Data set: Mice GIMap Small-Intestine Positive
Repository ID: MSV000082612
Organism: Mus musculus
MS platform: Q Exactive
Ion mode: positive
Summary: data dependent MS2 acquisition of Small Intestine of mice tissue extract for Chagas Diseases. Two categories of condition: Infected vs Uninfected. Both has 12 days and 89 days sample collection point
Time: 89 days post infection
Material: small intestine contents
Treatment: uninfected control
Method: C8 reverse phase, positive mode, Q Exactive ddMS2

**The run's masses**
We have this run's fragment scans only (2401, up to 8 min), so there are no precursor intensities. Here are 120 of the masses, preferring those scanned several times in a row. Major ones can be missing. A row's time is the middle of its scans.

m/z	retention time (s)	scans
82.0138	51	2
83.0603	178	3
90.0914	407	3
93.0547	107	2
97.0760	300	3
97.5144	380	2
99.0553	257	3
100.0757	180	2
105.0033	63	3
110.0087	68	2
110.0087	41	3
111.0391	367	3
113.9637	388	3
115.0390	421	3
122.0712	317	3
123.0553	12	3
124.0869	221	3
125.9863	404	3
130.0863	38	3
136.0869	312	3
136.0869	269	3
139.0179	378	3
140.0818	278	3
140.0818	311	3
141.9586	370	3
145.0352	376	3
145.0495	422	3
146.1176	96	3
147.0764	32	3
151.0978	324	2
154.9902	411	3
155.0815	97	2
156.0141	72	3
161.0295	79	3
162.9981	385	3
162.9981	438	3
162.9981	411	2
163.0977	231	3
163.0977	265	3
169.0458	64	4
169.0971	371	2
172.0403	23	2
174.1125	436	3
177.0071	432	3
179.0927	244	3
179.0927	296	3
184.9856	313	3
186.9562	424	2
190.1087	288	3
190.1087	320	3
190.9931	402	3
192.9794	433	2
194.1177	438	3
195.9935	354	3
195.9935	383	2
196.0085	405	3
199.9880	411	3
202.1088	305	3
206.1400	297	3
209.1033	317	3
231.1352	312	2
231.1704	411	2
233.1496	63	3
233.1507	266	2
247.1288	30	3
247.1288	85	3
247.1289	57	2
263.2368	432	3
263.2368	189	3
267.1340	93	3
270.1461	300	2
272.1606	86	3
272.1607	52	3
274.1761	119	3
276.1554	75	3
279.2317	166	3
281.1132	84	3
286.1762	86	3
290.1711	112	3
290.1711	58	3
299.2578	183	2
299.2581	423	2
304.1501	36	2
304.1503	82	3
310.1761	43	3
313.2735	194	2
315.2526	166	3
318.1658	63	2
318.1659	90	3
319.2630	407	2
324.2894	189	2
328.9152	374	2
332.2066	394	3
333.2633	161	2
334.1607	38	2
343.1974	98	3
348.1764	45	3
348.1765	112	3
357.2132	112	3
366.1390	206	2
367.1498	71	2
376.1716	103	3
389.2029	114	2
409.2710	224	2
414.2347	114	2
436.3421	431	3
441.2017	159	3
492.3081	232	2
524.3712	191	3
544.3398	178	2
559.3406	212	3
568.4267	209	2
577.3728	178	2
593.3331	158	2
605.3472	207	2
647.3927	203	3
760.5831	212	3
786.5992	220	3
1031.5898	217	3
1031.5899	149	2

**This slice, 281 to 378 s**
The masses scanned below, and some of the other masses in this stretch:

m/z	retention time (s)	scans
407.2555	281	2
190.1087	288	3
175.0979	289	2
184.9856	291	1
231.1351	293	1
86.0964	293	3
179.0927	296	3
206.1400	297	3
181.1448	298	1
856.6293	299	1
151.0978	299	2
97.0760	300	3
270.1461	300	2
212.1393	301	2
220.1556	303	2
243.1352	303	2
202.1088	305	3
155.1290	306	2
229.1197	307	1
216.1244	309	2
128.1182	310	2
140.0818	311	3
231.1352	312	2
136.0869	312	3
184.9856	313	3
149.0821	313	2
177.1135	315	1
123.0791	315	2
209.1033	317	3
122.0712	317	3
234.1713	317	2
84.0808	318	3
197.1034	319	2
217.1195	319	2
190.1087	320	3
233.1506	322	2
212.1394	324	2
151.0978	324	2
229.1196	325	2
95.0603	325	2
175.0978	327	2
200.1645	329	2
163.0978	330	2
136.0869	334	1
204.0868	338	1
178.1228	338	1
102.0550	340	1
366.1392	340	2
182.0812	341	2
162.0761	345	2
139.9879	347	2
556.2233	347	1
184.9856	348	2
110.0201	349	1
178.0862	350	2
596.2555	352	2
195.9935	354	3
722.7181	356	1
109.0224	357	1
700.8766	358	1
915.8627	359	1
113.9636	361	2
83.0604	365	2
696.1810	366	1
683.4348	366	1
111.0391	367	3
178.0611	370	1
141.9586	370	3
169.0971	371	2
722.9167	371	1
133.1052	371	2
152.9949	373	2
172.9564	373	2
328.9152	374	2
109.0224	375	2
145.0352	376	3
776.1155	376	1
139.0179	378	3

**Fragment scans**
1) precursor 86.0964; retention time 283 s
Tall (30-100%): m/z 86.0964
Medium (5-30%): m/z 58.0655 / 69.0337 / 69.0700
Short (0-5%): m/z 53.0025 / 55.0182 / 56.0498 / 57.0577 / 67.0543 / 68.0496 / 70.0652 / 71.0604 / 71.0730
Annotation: Likely formula C5H11N ([M+H]+, ion C5H12N+). Confidence 0.78.
Fragment ions: 56.0498: C3H6N+; 58.0655: C3H8N+; 69.0700: C5H9+; 70.0652: C4H8N+; 86.0964: precursor

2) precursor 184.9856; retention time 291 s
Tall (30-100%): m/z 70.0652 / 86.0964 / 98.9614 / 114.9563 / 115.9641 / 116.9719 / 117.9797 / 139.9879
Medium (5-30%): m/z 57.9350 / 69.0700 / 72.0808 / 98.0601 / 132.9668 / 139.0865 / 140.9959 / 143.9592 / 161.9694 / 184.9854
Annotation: Reads as inorganic or metal-containing ion. Confidence 0.80.

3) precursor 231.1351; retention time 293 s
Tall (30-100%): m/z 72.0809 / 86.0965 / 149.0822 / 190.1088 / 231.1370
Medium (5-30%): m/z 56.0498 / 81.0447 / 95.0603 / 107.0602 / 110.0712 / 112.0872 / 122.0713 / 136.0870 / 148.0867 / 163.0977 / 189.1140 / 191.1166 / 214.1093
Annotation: Neutral losses: NH3 to 214.1093. Formula candidates: C11H15N6+, score 0.79. Assuming C11H15N6+: fragment formulas: 214.1093 C11H12N5+, 190.1088 C9H12N5+, 189.1140 C10H13N4+, 163.0977 C8H11N4+, 149.0822 C7H9N4+, 148.0867 C8H10N3+, 136.0870 C7H10N3+, 122.0713 C6H8N3+, 112.0872 C5H10N3+, 110.0712 C5H8N3+, 107.0602 C6H7N2+, 95.0603 C5H7N2+, 86.0965 C5H12N+, 81.0447 C4H5N2+, 72.0809 C4H10N+, 56.0498 C3H6N+. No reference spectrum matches.

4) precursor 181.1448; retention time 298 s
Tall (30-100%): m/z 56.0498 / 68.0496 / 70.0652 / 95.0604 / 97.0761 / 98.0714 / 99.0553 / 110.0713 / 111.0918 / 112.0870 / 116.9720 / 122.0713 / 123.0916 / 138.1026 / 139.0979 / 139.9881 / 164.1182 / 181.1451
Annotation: Ion formula probably C9H17N4+. Confidence 0.68.
Fragment ions: 56.0498: C3H6N+; 68.0496: C4H6N+; 70.0652: C4H8N+; 95.0604: C5H7N2+; 97.0761: C5H9N2+; 98.0714: C4H8N3+; 110.0713: C5H8N3+; 111.0918: C6H11N2+; 112.0870: C5H10N3+; 122.0713: C6H8N3+; 123.0916: C7H11N2+; 138.1026: C7H12N3+; 139.0979: C6H11N4+; 164.1182: C9H14N3+; 181.1451: precursor

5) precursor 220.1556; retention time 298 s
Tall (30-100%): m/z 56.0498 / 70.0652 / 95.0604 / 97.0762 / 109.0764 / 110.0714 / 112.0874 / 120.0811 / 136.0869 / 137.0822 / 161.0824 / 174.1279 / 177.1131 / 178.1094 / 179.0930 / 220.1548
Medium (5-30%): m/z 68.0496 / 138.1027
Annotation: The ion is C11H18N5+. Another ion of the same compound would help confirm this. Confidence 0.98.
Fragment ions: 56.0498: C3H6N+; 68.0496: C4H6N+; 70.0652: C4H8N+; 95.0604: C5H7N2+; 97.0762: C5H9N2+; 109.0764: C6H9N2+; 110.0714: C5H8N3+; 112.0874: C5H10N3+; 120.0811: C8H10N+; 136.0869: C7H10N3+; 137.0822: C6H9N4+; 138.1027: C7H12N3+; 161.0824: C8H9N4+; 178.1094: C8H12N5+; 220.1548: precursor

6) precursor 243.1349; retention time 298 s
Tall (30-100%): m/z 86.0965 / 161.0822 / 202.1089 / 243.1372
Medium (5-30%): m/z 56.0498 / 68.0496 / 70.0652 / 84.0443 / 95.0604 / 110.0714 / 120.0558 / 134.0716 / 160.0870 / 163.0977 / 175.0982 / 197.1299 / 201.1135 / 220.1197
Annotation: Neutral losses: CH2O2 to 197.1299. Low-mass fragments fit 163.0977 C8H11N4+, 161.0822 C8H9N4+, 160.0870 C9H10N3+, 134.0716 C7H8N3+, 120.0558 C6H6N3+, 110.0714 C5H8N3+, 95.0604 C5H7N2+, 86.0965 C5H12N+, 84.0443 C4H6NO+, 70.0652 C4H8N+, 68.0496 C4H6N+, 56.0498 C3H6N+. Formula candidates: C12H15N6+, score 0.47. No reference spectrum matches.

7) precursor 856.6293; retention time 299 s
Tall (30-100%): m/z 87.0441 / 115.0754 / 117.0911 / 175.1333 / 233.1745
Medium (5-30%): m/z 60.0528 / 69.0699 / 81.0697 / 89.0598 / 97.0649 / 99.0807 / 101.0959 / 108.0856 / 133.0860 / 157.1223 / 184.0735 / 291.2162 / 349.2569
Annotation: Low-mass fragments fit 157.1223 C9H17O2+, 133.0860 C6H13O3+, 117.0911 C6H13O2+, 115.0754 C6H11O2+, 101.0959 C6H13O+, 99.0807 C6H11O+, 97.0649 C6H9O+, 89.0598 C4H9O2+, 87.0441 C4H7O2+, 81.0697 C6H9+, 69.0699 C5H9+. No formula scored well. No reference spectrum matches.

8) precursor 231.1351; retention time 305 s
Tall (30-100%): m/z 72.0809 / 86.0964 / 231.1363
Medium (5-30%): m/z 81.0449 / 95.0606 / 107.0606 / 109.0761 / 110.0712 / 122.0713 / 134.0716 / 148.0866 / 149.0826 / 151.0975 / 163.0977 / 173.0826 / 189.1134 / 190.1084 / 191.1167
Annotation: Ion formula probably C11H15N6+. A better scan would help confirm this. Confidence 0.75.
Fragment ions: 72.0809: C4H10N+; 81.0449: C4H5N2+; 86.0964: C5H12N+; 95.0606: C5H7N2+; 107.0606: C6H7N2+; 109.0761: C6H9N2+; 110.0712: C5H8N3+; 122.0713: C6H8N3+; 134.0716: C7H8N3+; 148.0866: C8H10N3+; 149.0826: C7H9N4+; 151.0975: C7H11N4+; 163.0977: C8H11N4+; 173.0826: C9H9N4+; 189.1134: C10H13N4+; 190.1084: C9H12N5+; 191.1167: C9H13N5+•; 231.1363: precursor

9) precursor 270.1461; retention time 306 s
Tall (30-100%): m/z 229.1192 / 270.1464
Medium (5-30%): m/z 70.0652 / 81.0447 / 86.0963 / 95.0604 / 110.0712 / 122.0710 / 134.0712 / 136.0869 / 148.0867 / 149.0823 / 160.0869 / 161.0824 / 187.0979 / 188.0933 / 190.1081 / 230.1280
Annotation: Ion formula probably C13H16N7+. Another ion of the same compound would help confirm this. Confidence 0.86.
Fragment ions: 70.0652: C4H8N+; 81.0447: C4H5N2+; 86.0963: C5H12N+; 95.0604: C5H7N2+; 110.0712: C5H8N3+; 122.0710: C6H8N3+; 134.0712: C7H8N3+; 136.0869: C7H10N3+; 148.0867: C8H10N3+; 149.0823: C7H9N4+; 160.0869: C9H10N3+; 161.0824: C8H9N4+; 187.0979: C10H11N4+; 188.0933: C9H10N5+; 190.1081: C9H12N5+; 229.1192: C11H13N6+; 230.1280: C11H14N6+•; 270.1464: precursor

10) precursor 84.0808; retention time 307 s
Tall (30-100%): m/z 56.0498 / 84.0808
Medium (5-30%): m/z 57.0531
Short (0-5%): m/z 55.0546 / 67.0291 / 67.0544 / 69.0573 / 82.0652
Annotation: Likely formula C5H9N ([M+H]+, ion C5H10N+). Confidence 0.74.
Fragment ions: 55.0546: C4H7+; 56.0498: C3H6N+; 67.0544: C5H7+; 84.0808: precursor

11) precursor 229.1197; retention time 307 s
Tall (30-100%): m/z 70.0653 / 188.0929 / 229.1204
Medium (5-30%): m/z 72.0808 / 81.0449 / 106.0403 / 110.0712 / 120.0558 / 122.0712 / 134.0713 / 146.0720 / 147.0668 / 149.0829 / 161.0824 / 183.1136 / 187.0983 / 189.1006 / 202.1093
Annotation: Ion formula probably C11H13N6+. Confidence 0.51.
Fragment ions: 70.0653: C4H8N+; 81.0449: C4H5N2+; 106.0403: C5H4N3+; 110.0712: C5H8N3+; 120.0558: C6H6N3+; 122.0712: C6H8N3+; 134.0713: C7H8N3+; 146.0720: C8H8N3+; 147.0668: C7H7N4+; 149.0829: C7H9N4+; 161.0824: C8H9N4+; 187.0983: C10H11N4+; 188.0929: C9H10N5+; 189.1006: C9H11N5+•; 202.1093: C10H12N5+; 229.1204: precursor

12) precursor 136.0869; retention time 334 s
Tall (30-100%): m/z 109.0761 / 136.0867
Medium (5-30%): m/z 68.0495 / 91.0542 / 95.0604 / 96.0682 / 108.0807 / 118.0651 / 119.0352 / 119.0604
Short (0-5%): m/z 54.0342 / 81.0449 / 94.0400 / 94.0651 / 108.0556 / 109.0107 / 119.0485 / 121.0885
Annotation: The ion is C7H10N3+. Confidence 1.00.
Fragment ions: 54.0342: C3H4N+; 68.0495: C4H6N+; 81.0449: C4H5N2+; 94.0400: C4H4N3+; 94.0651: C6H8N+; 95.0604: C5H7N2+; 108.0556: C5H6N3+; 109.0761: C6H9N2+; 119.0604: C7H7N2+; 136.0867: precursor

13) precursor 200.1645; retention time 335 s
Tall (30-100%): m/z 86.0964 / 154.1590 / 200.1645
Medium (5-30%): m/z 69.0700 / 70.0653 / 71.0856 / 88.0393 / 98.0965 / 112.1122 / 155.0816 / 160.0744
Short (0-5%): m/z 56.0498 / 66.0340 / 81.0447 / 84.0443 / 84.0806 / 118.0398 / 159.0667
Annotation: The ion is C11H22NO2+. Confidence 0.99. Class: Carboxylic acids and derivatives.
Fragment ions: 66.0340: C4H4N+; 69.0700: C5H9+; 70.0653: C4H8N+; 71.0856: C5H11+; 86.0964: C5H12N+; 88.0393: C3H6NO2+; 98.0965: C6H12N+; 112.1122: C7H14N+; 154.1590: C10H20N+; 200.1645: precursor

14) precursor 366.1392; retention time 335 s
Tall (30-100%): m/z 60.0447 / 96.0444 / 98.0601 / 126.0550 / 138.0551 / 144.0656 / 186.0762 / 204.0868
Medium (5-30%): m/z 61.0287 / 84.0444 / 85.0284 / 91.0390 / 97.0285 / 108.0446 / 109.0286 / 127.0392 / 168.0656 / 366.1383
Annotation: The ion is C14H24NO10+. Confidence 1.00. Class: Organooxygen compounds.
Fragment ions: 60.0447: C2H6NO+; 61.0287: C2H5O2+; 84.0444: C4H6NO+; 85.0284: C4H5O2+; 91.0390: C3H7O3+; 96.0444: C5H6NO+; 97.0285: C5H5O2+; 98.0601: C5H8NO+; 108.0446: C6H6NO+; 109.0286: C6H5O2+; 126.0550: C6H8NO2+; 127.0392: C6H7O3+; 138.0551: C7H8NO2+; 144.0656: C6H10NO3+; 168.0656: C8H10NO3+; 186.0762: C8H12NO4+; 204.0868: C8H14NO5+; 366.1383: precursor

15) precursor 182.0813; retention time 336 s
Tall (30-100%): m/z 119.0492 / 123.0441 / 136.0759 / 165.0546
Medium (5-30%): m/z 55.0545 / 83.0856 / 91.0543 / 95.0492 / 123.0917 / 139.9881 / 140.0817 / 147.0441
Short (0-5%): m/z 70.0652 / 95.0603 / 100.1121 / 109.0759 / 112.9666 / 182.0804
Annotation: The ion is C9H12NO3+. Confidence 1.00. Class: Carboxylic acids and derivatives.
Fragment ions: 55.0545: C4H7+; 70.0652: C4H8N+; 83.0856: C6H11+; 91.0543: C7H7+; 95.0492: C6H7O+; 119.0492: C8H7O+; 123.0441: C7H7O2+; 136.0759: C8H10NO+; 147.0441: C9H7O2+; 165.0546: C9H9O3+; 182.0804: precursor

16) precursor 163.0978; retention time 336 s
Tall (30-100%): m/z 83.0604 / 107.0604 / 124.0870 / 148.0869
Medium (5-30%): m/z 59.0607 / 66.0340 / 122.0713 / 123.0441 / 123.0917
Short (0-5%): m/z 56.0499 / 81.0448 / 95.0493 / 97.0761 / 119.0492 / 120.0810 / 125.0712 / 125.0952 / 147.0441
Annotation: Ion formula probably C8H11N4+. Confidence 0.90.
Fragment ions: 56.0499: C3H6N+; 59.0607: C2H7N2+; 66.0340: C4H4N+; 81.0448: C4H5N2+; 83.0604: C4H7N2+; 107.0604: C6H7N2+; 122.0713: C6H8N3+; 123.0917: C7H11N2+; 124.0870: C6H10N3+

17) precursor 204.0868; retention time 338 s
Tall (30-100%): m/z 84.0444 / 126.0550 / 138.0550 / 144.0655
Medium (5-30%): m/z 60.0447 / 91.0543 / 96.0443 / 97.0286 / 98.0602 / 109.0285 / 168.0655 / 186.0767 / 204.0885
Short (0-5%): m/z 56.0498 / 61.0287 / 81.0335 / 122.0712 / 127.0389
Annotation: The ion is C8H14NO5+. Confidence 1.00. Class: Organooxygen compounds.
Fragment ions: 60.0447: C2H6NO+; 81.0335: C5H5O+; 84.0444: C4H6NO+; 91.0543: C7H7+; 96.0443: C5H6NO+; 97.0286: C5H5O2+; 98.0602: C5H8NO+; 109.0285: C6H5O2+; 126.0550: C6H8NO2+; 138.0550: C7H8NO2+; 144.0655: C6H10NO3+; 168.0655: C8H10NO3+; 186.0767: C8H12NO4+; 204.0885: precursor

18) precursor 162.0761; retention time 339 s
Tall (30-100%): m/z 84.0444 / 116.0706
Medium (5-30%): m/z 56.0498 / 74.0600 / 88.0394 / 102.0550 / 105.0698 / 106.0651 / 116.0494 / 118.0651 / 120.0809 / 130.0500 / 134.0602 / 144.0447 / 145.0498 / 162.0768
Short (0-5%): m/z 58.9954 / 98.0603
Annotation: [M+H]+ of C6H11NO4. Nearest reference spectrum Glutamic acid gamma methyl ester, COC(=O)CCC(N)C(=O)O; the fit is partial, so an isomer is as likely.
Fragment ions: 56.0498: C3H6N+; 84.0444: C4H6NO+; 98.0603: C5H8NO+; 102.0550: C4H8NO2+; 116.0706: C5H10NO2+; 130.0500: C5H8NO3+; 145.0498: C6H9O4+; 162.0768: precursor

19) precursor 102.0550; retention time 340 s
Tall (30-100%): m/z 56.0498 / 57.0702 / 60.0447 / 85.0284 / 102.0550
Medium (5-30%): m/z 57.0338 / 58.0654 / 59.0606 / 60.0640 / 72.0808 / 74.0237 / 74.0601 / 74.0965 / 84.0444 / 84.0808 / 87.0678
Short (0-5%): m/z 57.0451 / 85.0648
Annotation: The ion is C4H8NO2+. May be an in-source fragment. Confidence 1.00.
Fragment ions: 56.0498: C3H6N+; 57.0338: C3H5O+; 58.0654: C3H8N+; 60.0447: C2H6NO+; 74.0237: C2H4NO2+; 74.0601: C3H8NO+; 84.0444: C4H6NO+; 85.0284: C4H5O2+; 102.0550: precursor

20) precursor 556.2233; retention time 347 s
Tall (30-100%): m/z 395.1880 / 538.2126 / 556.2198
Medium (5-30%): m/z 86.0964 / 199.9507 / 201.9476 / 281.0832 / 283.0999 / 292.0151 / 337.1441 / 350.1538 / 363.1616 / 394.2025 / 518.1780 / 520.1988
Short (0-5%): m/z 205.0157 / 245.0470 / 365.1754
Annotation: Neutral losses: H2O to 538.2126. Low-mass fragments fit 86.0964 C5H12N+. No formula scored well. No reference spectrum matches.

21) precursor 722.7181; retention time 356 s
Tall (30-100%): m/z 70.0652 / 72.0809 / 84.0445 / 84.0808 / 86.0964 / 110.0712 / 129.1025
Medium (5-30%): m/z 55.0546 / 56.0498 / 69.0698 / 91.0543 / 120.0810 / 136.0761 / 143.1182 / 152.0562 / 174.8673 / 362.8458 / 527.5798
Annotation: Formula candidates: C50H92NO+, score 0.57. Assuming C50H92NO+: peaks explained: 91.0543 C7H7+, 69.0698 C5H9+, 55.0546 C4H7+. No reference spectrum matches.

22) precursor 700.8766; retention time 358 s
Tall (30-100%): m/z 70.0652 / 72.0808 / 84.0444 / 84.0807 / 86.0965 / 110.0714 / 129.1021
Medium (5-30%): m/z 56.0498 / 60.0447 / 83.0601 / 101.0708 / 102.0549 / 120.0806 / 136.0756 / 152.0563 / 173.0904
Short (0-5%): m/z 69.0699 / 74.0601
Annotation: Low-mass fragments fit 136.0756 C8H10NO+, 129.1021 C6H13N2O+, 120.0806 C8H10N+, 110.0714 C5H8N3+, 102.0549 C4H8NO2+, 101.0708 C4H9N2O+, 86.0965 C5H12N+, 84.0807 C5H10N+, 84.0444 C4H6NO+, 83.0601 C4H7N2+, 72.0808 C4H10N+, 70.0652 C4H8N+, 60.0447 C2H6NO+, 56.0498 C3H6N+. No formula scored well. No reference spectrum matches.

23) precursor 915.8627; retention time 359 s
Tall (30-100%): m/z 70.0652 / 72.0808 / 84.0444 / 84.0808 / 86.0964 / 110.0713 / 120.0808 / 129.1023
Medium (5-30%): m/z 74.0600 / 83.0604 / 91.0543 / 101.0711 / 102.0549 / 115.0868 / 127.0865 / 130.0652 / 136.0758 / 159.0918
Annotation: Low-mass fragments fit 159.0918 C10H11N2+, 136.0758 C8H10NO+, 130.0652 C9H8N+, 129.1023 C6H13N2O+, 127.0865 C6H11N2O+, 120.0808 C8H10N+, 115.0868 C5H11N2O+, 110.0713 C5H8N3+, 102.0549 C4H8NO2+, 101.0711 C4H9N2O+, 91.0543 C7H7+, 86.0964 C5H12N+, 84.0808 C5H10N+, 84.0444 C4H6NO+, 83.0604 C4H7N2+, 74.0600 C3H8NO+, 72.0808 C4H10N+, 70.0652 C4H8N+. No formula scored well. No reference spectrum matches.

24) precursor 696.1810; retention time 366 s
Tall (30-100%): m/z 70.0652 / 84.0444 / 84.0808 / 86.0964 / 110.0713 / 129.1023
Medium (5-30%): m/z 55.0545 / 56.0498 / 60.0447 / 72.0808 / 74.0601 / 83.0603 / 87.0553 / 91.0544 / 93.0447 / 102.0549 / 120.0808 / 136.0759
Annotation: Low-mass fragments fit 136.0759 C8H10NO+, 129.1023 C6H13N2O+, 120.0808 C8H10N+, 110.0713 C5H8N3+, 102.0549 C4H8NO2+, 93.0447 C5H5N2+, 91.0544 C7H7+, 87.0553 C3H7N2O+, 86.0964 C5H12N+, 84.0808 C5H10N+, 84.0444 C4H6NO+, 83.0603 C4H7N2+, 74.0601 C3H8NO+, 72.0808 C4H10N+, 70.0652 C4H8N+, 60.0447 C2H6NO+, 56.0498 C3H6N+, 55.0545 C4H7+. No formula scored well. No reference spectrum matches.

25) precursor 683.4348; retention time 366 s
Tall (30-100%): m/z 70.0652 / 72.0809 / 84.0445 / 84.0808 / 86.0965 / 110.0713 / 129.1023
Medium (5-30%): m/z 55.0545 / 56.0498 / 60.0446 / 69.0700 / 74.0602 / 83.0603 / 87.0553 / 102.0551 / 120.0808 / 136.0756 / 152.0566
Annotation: Low-mass fragments fit 136.0756 C8H10NO+, 129.1023 C6H13N2O+, 120.0808 C8H10N+, 110.0713 C5H8N3+, 102.0551 C4H8NO2+, 87.0553 C3H7N2O+, 86.0965 C5H12N+, 84.0808 C5H10N+, 84.0445 C4H6NO+, 83.0603 C4H7N2+, 74.0602 C3H8NO+, 72.0809 C4H10N+, 70.0652 C4H8N+, 69.0700 C5H9+, 60.0446 C2H6NO+, 56.0498 C3H6N+, 55.0545 C4H7+. No formula scored well. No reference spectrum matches.

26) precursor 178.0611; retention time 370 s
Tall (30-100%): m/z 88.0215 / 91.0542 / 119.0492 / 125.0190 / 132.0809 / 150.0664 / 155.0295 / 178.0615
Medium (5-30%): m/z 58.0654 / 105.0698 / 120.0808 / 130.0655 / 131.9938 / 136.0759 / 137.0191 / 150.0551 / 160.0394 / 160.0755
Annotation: Neutral losses: CO to 150.0664. Low-mass fragments fit 130.0655 C9H8N+, 105.0698 C8H9+, 58.0654 C3H8N+. No formula scored well. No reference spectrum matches.

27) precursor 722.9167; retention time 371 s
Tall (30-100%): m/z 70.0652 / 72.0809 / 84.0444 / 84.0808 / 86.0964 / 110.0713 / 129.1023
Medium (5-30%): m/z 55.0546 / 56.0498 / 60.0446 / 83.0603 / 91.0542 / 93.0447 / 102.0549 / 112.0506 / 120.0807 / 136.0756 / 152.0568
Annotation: Low-mass fragments fit 136.0756 C8H10NO+, 129.1023 C6H13N2O+, 120.0807 C8H10N+, 112.0506 C4H6N3O+, 110.0713 C5H8N3+, 102.0549 C4H8NO2+, 93.0447 C5H5N2+, 91.0542 C7H7+, 86.0964 C5H12N+, 84.0808 C5H10N+, 84.0444 C4H6NO+, 83.0603 C4H7N2+, 72.0809 C4H10N+, 70.0652 C4H8N+, 60.0446 C2H6NO+, 56.0498 C3H6N+, 55.0546 C4H7+. No formula scored well. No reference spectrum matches.

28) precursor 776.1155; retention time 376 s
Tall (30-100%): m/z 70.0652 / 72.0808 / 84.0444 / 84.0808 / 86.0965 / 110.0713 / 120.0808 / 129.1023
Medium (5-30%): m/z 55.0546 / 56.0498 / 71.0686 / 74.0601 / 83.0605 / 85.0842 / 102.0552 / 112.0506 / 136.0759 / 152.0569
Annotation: Low-mass fragments fit 136.0759 C8H10NO+, 129.1023 C6H13N2O+, 120.0808 C8H10N+, 112.0506 C4H6N3O+, 110.0713 C5H8N3+, 102.0552 C4H8NO2+, 86.0965 C5H12N+, 84.0808 C5H10N+, 84.0444 C4H6NO+, 83.0605 C4H7N2+, 74.0601 C3H8NO+, 72.0808 C4H10N+, 70.0652 C4H8N+, 56.0498 C3H6N+, 55.0546 C4H7+. No formula scored well. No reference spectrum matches.

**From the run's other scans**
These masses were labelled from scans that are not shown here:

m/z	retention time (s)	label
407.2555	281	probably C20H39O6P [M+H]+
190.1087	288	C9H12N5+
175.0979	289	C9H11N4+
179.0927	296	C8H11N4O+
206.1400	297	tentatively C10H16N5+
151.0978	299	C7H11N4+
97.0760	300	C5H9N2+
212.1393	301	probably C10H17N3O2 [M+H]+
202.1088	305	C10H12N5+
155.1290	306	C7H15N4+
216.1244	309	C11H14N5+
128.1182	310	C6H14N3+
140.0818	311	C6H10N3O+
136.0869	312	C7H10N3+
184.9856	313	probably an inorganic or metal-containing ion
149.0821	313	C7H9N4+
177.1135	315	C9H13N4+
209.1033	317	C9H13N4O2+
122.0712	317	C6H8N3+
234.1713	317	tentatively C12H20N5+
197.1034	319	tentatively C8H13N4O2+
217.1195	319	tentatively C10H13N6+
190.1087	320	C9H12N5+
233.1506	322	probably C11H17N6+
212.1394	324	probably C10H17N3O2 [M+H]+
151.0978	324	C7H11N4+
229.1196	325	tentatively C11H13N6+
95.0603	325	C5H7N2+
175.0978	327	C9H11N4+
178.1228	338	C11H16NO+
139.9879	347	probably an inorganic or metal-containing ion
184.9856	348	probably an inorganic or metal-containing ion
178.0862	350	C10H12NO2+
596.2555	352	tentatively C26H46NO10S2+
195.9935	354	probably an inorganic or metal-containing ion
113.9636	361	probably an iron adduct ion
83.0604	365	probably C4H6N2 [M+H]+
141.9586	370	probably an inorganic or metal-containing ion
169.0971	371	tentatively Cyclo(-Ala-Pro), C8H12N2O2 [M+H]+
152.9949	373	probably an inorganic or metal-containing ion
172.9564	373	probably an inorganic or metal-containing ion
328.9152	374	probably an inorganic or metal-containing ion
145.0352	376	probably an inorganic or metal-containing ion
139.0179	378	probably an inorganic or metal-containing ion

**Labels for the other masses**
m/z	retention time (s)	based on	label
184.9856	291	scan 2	probably an inorganic or metal-containing ion
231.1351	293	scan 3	unassigned
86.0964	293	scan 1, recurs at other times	probably C5H11N [M+H]+ (perhaps background, or a peak's tail)
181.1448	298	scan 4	tentatively C9H17N4+
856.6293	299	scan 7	unassigned
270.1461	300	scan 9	tentatively C13H16N7+
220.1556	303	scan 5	probably C11H18N5+
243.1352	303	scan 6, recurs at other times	unassigned (perhaps background, or a peak's tail)
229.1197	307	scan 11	tentatively C11H13N6+
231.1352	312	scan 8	tentatively C11H15N6+
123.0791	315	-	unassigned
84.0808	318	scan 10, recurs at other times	probably C5H9N [M+H]+ (perhaps background, or a peak's tail)
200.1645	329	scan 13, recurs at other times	C11H22NO2+ (perhaps background, or a peak's tail)
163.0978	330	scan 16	tentatively C8H11N4+
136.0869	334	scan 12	C7H10N3+
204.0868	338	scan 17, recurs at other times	C8H14NO5+ (perhaps background, or a peak's tail)
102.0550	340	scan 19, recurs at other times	C4H8NO2+ (perhaps background, or a peak's tail)
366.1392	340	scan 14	C14H24NO10+
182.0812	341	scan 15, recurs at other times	C9H12NO3+ (perhaps background, or a peak's tail)
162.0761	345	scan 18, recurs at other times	tentatively Glutamic acid gamma methyl ester or an isomer, C6H11NO4 [M+H]+ (perhaps background, or a peak's tail)
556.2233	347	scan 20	unassigned
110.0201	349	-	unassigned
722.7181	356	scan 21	unassigned
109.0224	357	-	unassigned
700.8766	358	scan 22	unassigned
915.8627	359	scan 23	unassigned
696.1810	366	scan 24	unassigned
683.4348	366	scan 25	unassigned
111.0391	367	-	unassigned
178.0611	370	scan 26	unassigned
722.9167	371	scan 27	unassigned
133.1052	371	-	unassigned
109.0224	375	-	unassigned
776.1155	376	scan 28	unassigned